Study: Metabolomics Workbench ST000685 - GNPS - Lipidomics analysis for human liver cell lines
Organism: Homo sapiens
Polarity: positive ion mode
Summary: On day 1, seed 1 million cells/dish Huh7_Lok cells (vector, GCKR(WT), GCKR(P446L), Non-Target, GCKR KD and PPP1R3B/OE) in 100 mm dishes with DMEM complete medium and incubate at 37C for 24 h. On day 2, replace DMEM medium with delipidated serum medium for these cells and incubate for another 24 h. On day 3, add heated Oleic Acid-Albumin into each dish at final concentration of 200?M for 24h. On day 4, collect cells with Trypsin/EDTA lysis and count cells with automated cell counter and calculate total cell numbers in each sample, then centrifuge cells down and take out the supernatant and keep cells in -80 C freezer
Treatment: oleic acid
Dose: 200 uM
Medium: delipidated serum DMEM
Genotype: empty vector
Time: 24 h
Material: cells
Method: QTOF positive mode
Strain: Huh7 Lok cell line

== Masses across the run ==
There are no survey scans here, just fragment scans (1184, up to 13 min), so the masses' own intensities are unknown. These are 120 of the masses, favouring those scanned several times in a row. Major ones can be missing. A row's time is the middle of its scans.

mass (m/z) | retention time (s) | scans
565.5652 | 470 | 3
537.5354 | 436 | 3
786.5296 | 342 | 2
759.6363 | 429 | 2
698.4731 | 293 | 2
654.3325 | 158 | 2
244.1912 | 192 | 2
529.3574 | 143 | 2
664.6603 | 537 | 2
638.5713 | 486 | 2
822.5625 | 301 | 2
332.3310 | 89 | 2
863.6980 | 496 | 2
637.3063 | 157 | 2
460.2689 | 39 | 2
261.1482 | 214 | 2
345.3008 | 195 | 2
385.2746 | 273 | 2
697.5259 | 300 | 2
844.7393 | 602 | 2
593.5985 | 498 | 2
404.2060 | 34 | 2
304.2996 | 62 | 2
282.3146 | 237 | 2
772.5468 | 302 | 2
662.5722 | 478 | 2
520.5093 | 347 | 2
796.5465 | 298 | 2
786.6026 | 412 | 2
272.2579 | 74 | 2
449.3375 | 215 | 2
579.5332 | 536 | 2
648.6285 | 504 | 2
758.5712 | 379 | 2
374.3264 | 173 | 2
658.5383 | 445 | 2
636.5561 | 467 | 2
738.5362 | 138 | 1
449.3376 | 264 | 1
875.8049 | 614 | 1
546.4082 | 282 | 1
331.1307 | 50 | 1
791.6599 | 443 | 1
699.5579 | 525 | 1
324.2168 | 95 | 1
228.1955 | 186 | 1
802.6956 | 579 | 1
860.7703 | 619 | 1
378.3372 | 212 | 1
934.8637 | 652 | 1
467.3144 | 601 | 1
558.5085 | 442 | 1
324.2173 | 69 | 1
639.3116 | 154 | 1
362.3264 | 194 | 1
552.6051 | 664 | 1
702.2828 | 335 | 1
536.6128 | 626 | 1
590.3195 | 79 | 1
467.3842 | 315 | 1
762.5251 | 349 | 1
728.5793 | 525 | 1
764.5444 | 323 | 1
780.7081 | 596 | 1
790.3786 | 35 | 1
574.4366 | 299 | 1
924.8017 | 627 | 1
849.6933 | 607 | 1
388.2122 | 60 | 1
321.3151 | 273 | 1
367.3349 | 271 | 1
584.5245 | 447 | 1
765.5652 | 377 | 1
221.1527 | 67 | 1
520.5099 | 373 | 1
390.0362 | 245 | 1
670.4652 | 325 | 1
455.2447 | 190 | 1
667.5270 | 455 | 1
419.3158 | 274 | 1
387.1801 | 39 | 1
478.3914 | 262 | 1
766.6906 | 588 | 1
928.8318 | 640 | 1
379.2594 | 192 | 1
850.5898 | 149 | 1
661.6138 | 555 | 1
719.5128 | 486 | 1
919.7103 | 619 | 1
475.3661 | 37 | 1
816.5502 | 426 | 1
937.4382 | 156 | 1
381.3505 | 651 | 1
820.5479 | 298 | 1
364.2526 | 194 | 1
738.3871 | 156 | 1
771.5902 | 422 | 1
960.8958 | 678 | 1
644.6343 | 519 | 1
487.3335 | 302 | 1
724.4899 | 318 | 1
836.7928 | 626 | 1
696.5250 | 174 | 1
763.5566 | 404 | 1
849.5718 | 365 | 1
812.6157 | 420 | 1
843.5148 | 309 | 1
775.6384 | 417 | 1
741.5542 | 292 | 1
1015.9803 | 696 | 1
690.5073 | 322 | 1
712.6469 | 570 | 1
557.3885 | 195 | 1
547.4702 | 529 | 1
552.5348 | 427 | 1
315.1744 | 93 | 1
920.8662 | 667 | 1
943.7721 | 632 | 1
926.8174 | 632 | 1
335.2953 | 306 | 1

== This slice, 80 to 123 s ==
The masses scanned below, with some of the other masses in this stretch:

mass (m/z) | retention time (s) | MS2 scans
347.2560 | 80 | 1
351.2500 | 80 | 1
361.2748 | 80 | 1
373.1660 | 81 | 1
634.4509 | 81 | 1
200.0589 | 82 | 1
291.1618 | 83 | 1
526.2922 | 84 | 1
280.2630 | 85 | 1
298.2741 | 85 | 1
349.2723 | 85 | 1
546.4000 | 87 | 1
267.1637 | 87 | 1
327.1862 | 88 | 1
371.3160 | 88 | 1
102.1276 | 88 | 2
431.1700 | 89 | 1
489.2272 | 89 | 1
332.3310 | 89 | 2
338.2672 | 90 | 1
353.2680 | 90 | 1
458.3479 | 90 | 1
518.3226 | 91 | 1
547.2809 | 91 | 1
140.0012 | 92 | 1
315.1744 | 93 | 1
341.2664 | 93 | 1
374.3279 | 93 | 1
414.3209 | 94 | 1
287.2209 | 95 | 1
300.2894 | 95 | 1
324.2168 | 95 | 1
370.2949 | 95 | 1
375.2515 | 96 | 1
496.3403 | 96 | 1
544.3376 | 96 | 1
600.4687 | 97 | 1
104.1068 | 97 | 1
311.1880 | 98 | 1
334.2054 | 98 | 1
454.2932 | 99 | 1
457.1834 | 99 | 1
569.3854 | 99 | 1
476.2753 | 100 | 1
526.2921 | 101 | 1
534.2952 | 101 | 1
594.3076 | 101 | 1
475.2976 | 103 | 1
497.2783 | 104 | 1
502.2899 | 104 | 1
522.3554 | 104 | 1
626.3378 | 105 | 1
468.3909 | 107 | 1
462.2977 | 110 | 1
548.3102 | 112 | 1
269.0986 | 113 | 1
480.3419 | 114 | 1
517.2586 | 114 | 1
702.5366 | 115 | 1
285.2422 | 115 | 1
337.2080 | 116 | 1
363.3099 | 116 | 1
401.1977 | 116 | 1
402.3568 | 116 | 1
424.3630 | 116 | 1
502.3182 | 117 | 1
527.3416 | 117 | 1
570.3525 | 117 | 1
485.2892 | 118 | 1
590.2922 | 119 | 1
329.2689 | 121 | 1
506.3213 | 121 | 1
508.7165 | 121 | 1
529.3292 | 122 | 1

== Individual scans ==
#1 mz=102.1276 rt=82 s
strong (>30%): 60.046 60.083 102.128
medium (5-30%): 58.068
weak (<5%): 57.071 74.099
Best ion formula, uncertain: C6H16N+.

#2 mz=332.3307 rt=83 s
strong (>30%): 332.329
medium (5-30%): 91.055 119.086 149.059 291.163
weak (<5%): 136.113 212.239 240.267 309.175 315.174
Ion formula C23H42N+; adduct and structure open. A better scan would help confirm this.

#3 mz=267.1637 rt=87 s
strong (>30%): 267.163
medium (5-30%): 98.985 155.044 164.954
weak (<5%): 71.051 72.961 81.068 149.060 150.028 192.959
Unknown.

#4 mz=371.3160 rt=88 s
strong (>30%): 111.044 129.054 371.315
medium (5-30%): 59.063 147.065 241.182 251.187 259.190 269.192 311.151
Ion formula C22H43O4+; adduct and structure open. A better scan would help confirm this.
Annotated peaks:
371.315: C22H43O4+ (precursor)
259.190: C14H27O4+
147.065: C6H11O4+
129.054: C6H9O3+
111.044: C6H7O2+

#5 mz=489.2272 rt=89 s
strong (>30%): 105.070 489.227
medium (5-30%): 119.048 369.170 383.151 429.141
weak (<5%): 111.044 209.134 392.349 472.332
Small ions: 111.044 C6H7O2+, 105.070 C8H9+.

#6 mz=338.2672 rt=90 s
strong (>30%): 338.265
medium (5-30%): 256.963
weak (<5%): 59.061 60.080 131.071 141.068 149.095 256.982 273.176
Small ions: 60.080 C3H10N+, 59.061 C2H7N2+.

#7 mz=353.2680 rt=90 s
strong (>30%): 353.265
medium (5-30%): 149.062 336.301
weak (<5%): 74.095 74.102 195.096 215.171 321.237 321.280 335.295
Small ions: 74.095 C4H12N+.

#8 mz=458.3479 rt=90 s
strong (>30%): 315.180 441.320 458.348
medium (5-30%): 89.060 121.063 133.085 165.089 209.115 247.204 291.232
Ion C25H48NO6+, likely [M+NH4]+ of C25H44O6; structure open. Class: Benzene and substituted derivatives.
Annotated peaks:
458.348: C25H48NO6+ (precursor)
441.320: C25H45O6+
315.180: C16H27O6+
247.204: C17H27O+
Chance of each structure for C25H44O6 [M+NH4]+:
CCCCCCC(C)(C)c1ccc(OCCOCCOCCOCCOCCO)cc1 50%
CCCCCCCCCc1ccc(OCCOCCOCCOCCOCCO)cc1 6%
CCC(C)CCC(CC)c1ccc(OCCOCCOCCOCCOCCO)cc1 4%
CCCCCC(C)(CC)c1ccc(OCCOCCOCCOCCOCCO)cc1 4%
something else 36%

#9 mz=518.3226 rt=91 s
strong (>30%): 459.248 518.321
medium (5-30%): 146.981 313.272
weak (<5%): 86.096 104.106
A weak lead: LPC 16:0, C24H50NO7P, [M+Na]+.
Annotated peaks:
518.321: C24H50NNaO7P+ (precursor)
459.248: C21H41NaO7P+
313.272: C19H37O3+
146.981: C2H5NaO4P+

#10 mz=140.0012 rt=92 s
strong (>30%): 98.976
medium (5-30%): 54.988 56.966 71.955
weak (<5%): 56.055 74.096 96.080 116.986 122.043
Likely inorganic or metal-containing ion.

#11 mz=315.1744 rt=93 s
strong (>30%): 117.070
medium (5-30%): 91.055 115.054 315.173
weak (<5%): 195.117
Best ion formula, uncertain: C23H23O+.
Annotated peaks:
315.173: C23H23O+ (precursor)
117.070: C9H9+
115.054: C9H7+
91.055: C7H7+

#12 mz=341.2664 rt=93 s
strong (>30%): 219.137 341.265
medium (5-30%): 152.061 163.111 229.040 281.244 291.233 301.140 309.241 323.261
Best ion formula, uncertain: C20H37O4+. This spectrum alone may not be enough to confirm it.

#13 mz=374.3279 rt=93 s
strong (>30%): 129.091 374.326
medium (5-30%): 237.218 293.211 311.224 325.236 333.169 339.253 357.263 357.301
Candidate ion formulas, none certain: C21H44NO4+ 0.55. The first would be C21H40O4 as [M+NH4]+. Under C21H44NO4+: assigned ions: 357.301 C21H41O4+, 129.091 C7H13O2+. Precursor loses NH3 to 357.301.

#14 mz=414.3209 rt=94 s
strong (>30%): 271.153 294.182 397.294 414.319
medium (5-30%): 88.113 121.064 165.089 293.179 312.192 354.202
Ion C23H44NO5+, likely [M+NH4]+ of C23H40O5; structure open.
Annotated peaks:
414.319: C23H44NO5+ (precursor)
397.294: C23H41O5+
312.192: C17H28O5+•
271.153: C14H23O5+
121.064: C8H9O+
Chance of each structure for C23H40O5 [M+NH4]+:
CCCCCCC(C)(C)c1ccc(OCCOCCOCCOCCO)cc1 8%
nonoxynol 4, CCCCCCCCCc1ccc(OCCOCCOCCOCCO)cc1 6%
something else 86%

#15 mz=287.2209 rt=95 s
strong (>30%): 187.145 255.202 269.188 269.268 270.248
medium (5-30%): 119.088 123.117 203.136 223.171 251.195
Best ion formula, uncertain: C16H31O4+. A better scan would help confirm this.

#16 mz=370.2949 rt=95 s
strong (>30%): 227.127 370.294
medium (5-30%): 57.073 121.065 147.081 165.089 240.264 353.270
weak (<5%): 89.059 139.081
[M+NH4]+ of C21H36O4; a weak lead is CCCCCCC(C)(C)c1ccc(OCCOCCOCCO)cc1 or something close to it.
Annotated peaks:
370.294: C21H40NO4+ (precursor)
353.270: C21H37O4+
227.127: C12H19O4+
147.081: C10H11O+
121.065: C8H9O+
Chance of each structure for C21H36O4 [M+NH4]+:
CCCCCCC(C)(C)c1ccc(OCCOCCOCCO)cc1 43%
2-[2-[2-(4-nonylphenoxy)ethoxy]ethoxy]ethanol, CCCCCCCCCc1ccc(OCCOCCOCCO)cc1 3%
something else 54%

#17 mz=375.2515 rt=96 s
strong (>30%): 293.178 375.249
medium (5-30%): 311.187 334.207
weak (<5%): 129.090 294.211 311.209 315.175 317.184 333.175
Appears at about the same time as scan 16, and together they fit one molecule, C21H36O4, as [M+NH4]+ there and [M+Na]+ here. That would make the ion C21H36NaO4+.

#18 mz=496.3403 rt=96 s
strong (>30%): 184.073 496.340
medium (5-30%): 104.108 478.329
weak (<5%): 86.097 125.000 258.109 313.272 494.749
Elutes with scan 9, and the two masses fit one molecule, C24H50NO7P, as [M+Na]+ there and [M+H]+ here. lysophosphatidylcholine; LPC 16:0; C24H50NO7P; [M+H]+. Branching and the place of the chain on the backbone are not determined.
Annotated peaks:
496.340: C24H51NO7P+ (precursor)
478.329: C24H49NO6P+
313.272: C19H37O3+
184.073: C5H15NO4P+
125.000: C2H6O4P+
104.108: C5H14NO+

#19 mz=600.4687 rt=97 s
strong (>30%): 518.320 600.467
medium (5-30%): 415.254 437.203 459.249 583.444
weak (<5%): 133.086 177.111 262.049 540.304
Ion formula C30H66NO10+; adduct and structure open.

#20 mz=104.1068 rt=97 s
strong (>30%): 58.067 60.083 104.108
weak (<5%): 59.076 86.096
Ion formula C5H14NO+; adduct and structure open. A better scan would help confirm this.

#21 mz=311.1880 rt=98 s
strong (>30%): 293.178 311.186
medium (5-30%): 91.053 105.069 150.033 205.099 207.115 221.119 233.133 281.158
Candidate ion formulas, none certain: C16H28N2O2P+ 0.84. The first would be C16H27N2O2P as [M+H]+. Precursor loses H2O to 293.178. Small ions: 105.069 C8H9+, 91.053 C7H7+.

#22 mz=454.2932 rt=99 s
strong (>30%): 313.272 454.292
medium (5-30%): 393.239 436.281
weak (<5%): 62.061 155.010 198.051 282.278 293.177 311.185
Level 3: LPE 16:0 | C21H44NO7P | [M+H]+.
Annotated peaks:
454.292: C21H45NO7P+ (precursor)
436.281: C21H43NO6P+
393.239: C19H38O6P+
313.272: C19H37O3+
282.278: C18H36NO+

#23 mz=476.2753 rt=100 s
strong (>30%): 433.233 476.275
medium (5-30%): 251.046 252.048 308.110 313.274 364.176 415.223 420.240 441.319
Elutes with scan 22, and together they fit one molecule, C21H44NO7P, as [M+H]+ there and [M+Na]+ here. [M+Na]+ of C21H44NO7P. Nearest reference: LPE 16:0; the fit is partial. (lysophosphatidylethanolamine).
Annotated peaks:
476.275: C21H44NNaO7P+ (precursor)
433.233: C19H39NaO7P+
415.223: C19H37NaO6P+
313.274: C19H37O3+

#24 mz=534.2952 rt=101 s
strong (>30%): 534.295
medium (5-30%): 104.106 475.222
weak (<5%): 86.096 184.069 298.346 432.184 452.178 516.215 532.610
Comes out with scan 18, and the two masses fit one molecule, C24H50NO7P, as [M+H]+ there and [M+K]+ here. That would make the ion C24H50KNO7P+.
Annotated peaks:
534.295: C24H50KNO7P+ (precursor)
475.222: C21H41KO7P+
298.346: C20H44N+
104.106: C5H14NO+
86.096: C5H12N+

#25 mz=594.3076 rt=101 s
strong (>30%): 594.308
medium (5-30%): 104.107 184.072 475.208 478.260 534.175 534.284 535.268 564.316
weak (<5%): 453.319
Precursor loses C2H4O2 to 534.284. Small ions: 104.107 C5H14NO+.

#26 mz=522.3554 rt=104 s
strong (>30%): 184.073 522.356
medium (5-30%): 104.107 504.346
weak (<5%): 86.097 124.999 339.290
Fragments are those of a lysophosphatidylcholine. Mass fits LPC 18:1, C26H52NO7P, as [M+H]+.
Annotated peaks:
522.356: C26H53NO7P+ (precursor)
504.346: C26H51NO6P+
184.073: C5H15NO4P+
104.107: C5H14NO+

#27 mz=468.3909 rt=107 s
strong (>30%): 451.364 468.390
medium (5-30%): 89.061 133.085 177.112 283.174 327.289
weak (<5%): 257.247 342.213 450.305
Ion C24H54NO7+, likely [M+NH4]+ of C24H50O7; structure open. Class: Organooxygen compounds.
Annotated peaks:
468.390: C24H54NO7+ (precursor)
451.364: C24H51O7+
283.174: C12H27O7+
257.247: C16H33O2+
Chance of each structure for C24H50O7 [M+NH4]+:
Hexaethylene glycol monododecyl ether, CCCCCCCCCCCCOCCOCCOCCOCCOCCOCCO 45%
CCCCCCCCCCC(C)OCCOCCOCCOCCOCCOCCO (in silico) 4%
CCCCCCCC(CCCC)OCCOCCOCCOCCOCCOCCO 3%
something else 48%

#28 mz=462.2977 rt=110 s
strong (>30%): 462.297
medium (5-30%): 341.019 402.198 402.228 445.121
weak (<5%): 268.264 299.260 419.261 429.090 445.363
Best ion formula, uncertain: C23H45NO6P+. Another ion of the same compound would help confirm this.

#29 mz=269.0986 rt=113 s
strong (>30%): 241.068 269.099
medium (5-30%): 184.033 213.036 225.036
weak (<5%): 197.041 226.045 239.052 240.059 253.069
Level 2: 2,4-Diethyl-thioxanthen-9-one | C17H16OS | [M+H]+ | CCc1cc(CC)c2sc3ccccc3c(=O)c2c1.
Annotated peaks:
269.099: C17H17OS+ (precursor)
253.069: C16H13OS+
241.068: C15H13OS+
240.059: C15H12OS+•
239.052: C15H11OS+
225.036: C14H9OS+
213.036: C13H9OS+
197.041: C13H9S+
184.033: C12H8S+•

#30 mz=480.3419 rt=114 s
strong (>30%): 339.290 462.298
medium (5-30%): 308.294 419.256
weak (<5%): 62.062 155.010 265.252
Best ion formula, uncertain: C24H51NO6P+.
Annotated peaks:
339.290: C21H39O3+
308.294: C20H38NO+

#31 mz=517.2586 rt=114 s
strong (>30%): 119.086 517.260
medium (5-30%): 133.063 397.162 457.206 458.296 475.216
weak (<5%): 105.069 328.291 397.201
Small ions: 119.086 C9H11+, 105.069 C8H9+.

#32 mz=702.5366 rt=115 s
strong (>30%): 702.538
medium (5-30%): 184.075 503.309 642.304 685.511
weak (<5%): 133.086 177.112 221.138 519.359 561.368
Precursor loses NH3 to 685.511. Small ions: 133.086 C6H13O3+.

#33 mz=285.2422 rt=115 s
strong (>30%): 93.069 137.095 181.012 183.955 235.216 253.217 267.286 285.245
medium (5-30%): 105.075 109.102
Ion C17H33O3+, likely [M+H]+ of C17H32O3; structure open.

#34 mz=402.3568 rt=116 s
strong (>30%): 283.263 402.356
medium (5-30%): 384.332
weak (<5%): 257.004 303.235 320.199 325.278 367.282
Best ion formula, uncertain: C23H48NO4+. A better scan would help confirm this.
Annotated peaks:
402.356: C23H48NO4+ (precursor)
283.263: C18H35O2+

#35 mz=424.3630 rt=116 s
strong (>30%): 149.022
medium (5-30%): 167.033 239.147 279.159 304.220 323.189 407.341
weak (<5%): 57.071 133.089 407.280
Ion formula C22H50NO6+; adduct and structure open. A better scan would help confirm this.

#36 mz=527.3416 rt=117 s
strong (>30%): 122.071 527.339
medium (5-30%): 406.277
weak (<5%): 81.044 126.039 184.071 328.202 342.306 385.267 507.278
Ion C30H47N4O2S+, likely [M]+ of C30H47N4O2S; structure open. Class: Diazines.
Annotated peaks:
527.339: C30H47N4O2S+ (precursor)
406.277: C24H40NO2S+
328.202: C19H26N3O2+
122.071: C6H8N3+
81.044: C4H5N2+
Chance of each structure for C30H47N4O2S [M]+:
CCCCCC=CCC=CCCCCCCCC(=O)OCCc1sc[n+](Cc2cnc(C)nc2N)c1C (in silico) 13%
CCCCCC=CCC=CCCCCCCCC(=O)Nc1nc(C)ncc1C[n+]1csc(CCO)c1C (in silico) 6%
something else 81%

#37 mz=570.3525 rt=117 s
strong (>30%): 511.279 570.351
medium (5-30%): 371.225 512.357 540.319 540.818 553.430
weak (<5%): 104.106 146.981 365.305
Best ion formula, uncertain: C28H54NNaO7P+. Class: Glycerophospholipids.
Annotated peaks:
570.351: C28H54NNaO7P+ (precursor)
511.279: C25H45NaO7P+
365.305: C23H41O3+
146.981: C2H5NaO4P+
104.106: C5H14NO+

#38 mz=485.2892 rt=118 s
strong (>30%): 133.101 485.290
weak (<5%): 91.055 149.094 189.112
[M+H]+ of C29H40O6, probably CCCc1ccc(C2OC(C(O)CO)C3OC(c4ccc(CCC)cc4)OC(CCC)C3O2)cc1. Class: Benzene and substituted derivatives.
Annotated peaks:
485.290: C29H41O6+ (precursor)
133.101: C10H13+
91.055: C7H7+ benzyl/tropylium
Chance of each structure for C29H40O6 [M+H]+:
CCCc1ccc(C2OC(C(O)CO)C3OC(c4ccc(CCC)cc4)OC(CCC)C3O2)cc1 72%
something else 28%

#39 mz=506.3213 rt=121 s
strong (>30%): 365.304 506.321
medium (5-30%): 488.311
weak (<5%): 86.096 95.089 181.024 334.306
LPE 20:2, C25H48NO7P, [M+H]+; lysophosphatidylethanolamine by its class-specific fragments. The chain is known only by its carbons and double bonds.
Annotated peaks:
506.321: C25H49NO7P+ (precursor)
488.311: C25H47NO6P+
365.304: C23H41O3+

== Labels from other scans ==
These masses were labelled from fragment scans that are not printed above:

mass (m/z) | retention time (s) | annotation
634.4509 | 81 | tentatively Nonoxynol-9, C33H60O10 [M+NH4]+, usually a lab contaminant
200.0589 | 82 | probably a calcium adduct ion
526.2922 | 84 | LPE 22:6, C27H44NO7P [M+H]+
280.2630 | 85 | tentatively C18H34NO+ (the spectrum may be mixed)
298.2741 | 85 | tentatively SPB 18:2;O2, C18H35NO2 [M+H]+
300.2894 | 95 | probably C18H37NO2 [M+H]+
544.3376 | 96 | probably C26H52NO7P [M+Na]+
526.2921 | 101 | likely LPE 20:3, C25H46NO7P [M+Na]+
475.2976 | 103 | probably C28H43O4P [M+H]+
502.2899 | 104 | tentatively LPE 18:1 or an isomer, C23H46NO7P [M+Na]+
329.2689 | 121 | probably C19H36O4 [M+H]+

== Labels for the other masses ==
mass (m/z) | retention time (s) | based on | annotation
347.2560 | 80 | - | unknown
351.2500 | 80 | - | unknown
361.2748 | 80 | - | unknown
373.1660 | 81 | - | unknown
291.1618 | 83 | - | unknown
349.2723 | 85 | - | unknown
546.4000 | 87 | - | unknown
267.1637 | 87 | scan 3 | unknown
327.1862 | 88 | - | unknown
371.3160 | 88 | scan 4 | probably C22H43O4+
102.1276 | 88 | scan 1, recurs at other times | tentatively C6H16N+ (perhaps background, or a peak's tail)
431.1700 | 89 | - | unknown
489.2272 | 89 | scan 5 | unknown
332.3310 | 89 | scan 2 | probably C23H42N+
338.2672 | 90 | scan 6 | unknown
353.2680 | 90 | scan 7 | unknown
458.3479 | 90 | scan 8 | probably C25H44O6 [M+NH4]+
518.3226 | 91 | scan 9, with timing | probably [M+Na]+ of the molecule that gives 496.3403 (LPC 16:0)
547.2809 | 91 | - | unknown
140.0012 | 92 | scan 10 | probably an inorganic or metal-containing ion
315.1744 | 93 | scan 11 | tentatively C23H23O+
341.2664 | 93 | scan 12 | tentatively C20H37O4+
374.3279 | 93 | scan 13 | unknown
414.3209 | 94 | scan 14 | probably C23H40O5 [M+NH4]+
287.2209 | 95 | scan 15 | tentatively C16H31O4+
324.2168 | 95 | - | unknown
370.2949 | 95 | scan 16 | tentatively CCCCCCC(C)(C)c1ccc(OCCOCCOCCO)cc1 or an isomer, C21H36O4 [M+NH4]+, usually a lab contaminant
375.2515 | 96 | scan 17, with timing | probably [M+Na]+ of the molecule that gives 370.2949 (tentatively CCCCCCC(C)(C)c1ccc(OCCOCCOCCO)cc1 or an isomer), usually a lab contaminant
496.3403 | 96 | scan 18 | LPC 16:0, C24H50NO7P [M+H]+
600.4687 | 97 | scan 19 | probably C30H66NO10+
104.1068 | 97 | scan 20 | probably C5H14NO+
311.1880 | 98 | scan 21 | unknown
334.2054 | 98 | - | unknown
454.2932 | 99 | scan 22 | LPE 16:0, C21H44NO7P [M+H]+
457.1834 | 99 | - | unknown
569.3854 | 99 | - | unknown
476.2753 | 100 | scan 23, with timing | probably [M+Na]+ of the molecule that gives 454.2932 (LPE 16:0)
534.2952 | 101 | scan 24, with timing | probably [M+K]+ of the molecule that gives 496.3403 (LPC 16:0)
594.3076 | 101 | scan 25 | unknown
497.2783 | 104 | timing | probably [M+Na]+ of the molecule that gives 475.2976 (C28H43O4P)
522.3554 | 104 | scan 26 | LPC 18:1, C26H52NO7P [M+H]+
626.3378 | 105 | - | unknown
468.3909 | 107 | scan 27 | probably C24H50O7 [M+NH4]+
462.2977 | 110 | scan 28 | tentatively C23H45NO6P+
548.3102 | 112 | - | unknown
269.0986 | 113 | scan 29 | putatively 2,4-Diethyl-thioxanthen-9-one, C17H16OS [M+H]+, usually a lab contaminant
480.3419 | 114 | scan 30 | tentatively C24H51NO6P+
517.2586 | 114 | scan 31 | unknown
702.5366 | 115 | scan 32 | unknown
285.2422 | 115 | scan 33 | probably C17H32O3 [M+H]+
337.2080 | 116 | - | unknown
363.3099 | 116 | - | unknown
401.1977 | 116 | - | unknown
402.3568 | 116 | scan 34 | tentatively C23H48NO4+
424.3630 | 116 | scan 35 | probably C22H50NO6+
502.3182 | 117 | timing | probably [M+NH4]+ of the molecule that gives 485.2892 (C29H40O6)
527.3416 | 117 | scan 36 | probably C30H47N4O2S [M]+
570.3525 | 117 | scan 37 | tentatively C28H54NNaO7P+
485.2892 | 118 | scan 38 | likely CCCc1ccc(C2OC(C(O)CO)C3OC(c4ccc(CCC)cc4)OC(CCC)C3O2)cc1, C29H40O6 [M+H]+
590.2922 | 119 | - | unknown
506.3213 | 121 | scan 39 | LPE 20:2, C25H48NO7P [M+H]+
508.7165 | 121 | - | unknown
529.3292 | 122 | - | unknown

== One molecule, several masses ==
- At 95 s, 2 masses probably come from one molecule, tentatively CCCCCCC(C)(C)c1ccc(OCCOCCOCCO)cc1 or an isomer (C21H36O4), usually a lab contaminant: 370.2949 [M+NH4]+ and 375.2515 [M+Na]+.
- At 96 s, 3 masses probably come from one molecule, LPC 16:0 (C24H50NO7P): 496.3403 [M+H]+, 518.3226 [M+Na]+ and 534.2952 [M+K]+.
- At 99 s, 2 masses probably come from one molecule, LPE 16:0 (C21H44NO7P): 454.2932 [M+H]+ and 476.2753 [M+Na]+.
- At 103 s, 2 masses probably come from one molecule, C28H43O4P: 475.2976 [M+H]+ and 497.2783 [M+Na]+.
- At 118 s, 2 masses probably come from one molecule, likely CCCc1ccc(C2OC(C(O)CO)C3OC(c4ccc(CCC)cc4)OC(CCC)C3O2)cc1 (C29H40O6): 485.2892 [M+H]+ and 502.3182 [M+NH4]+.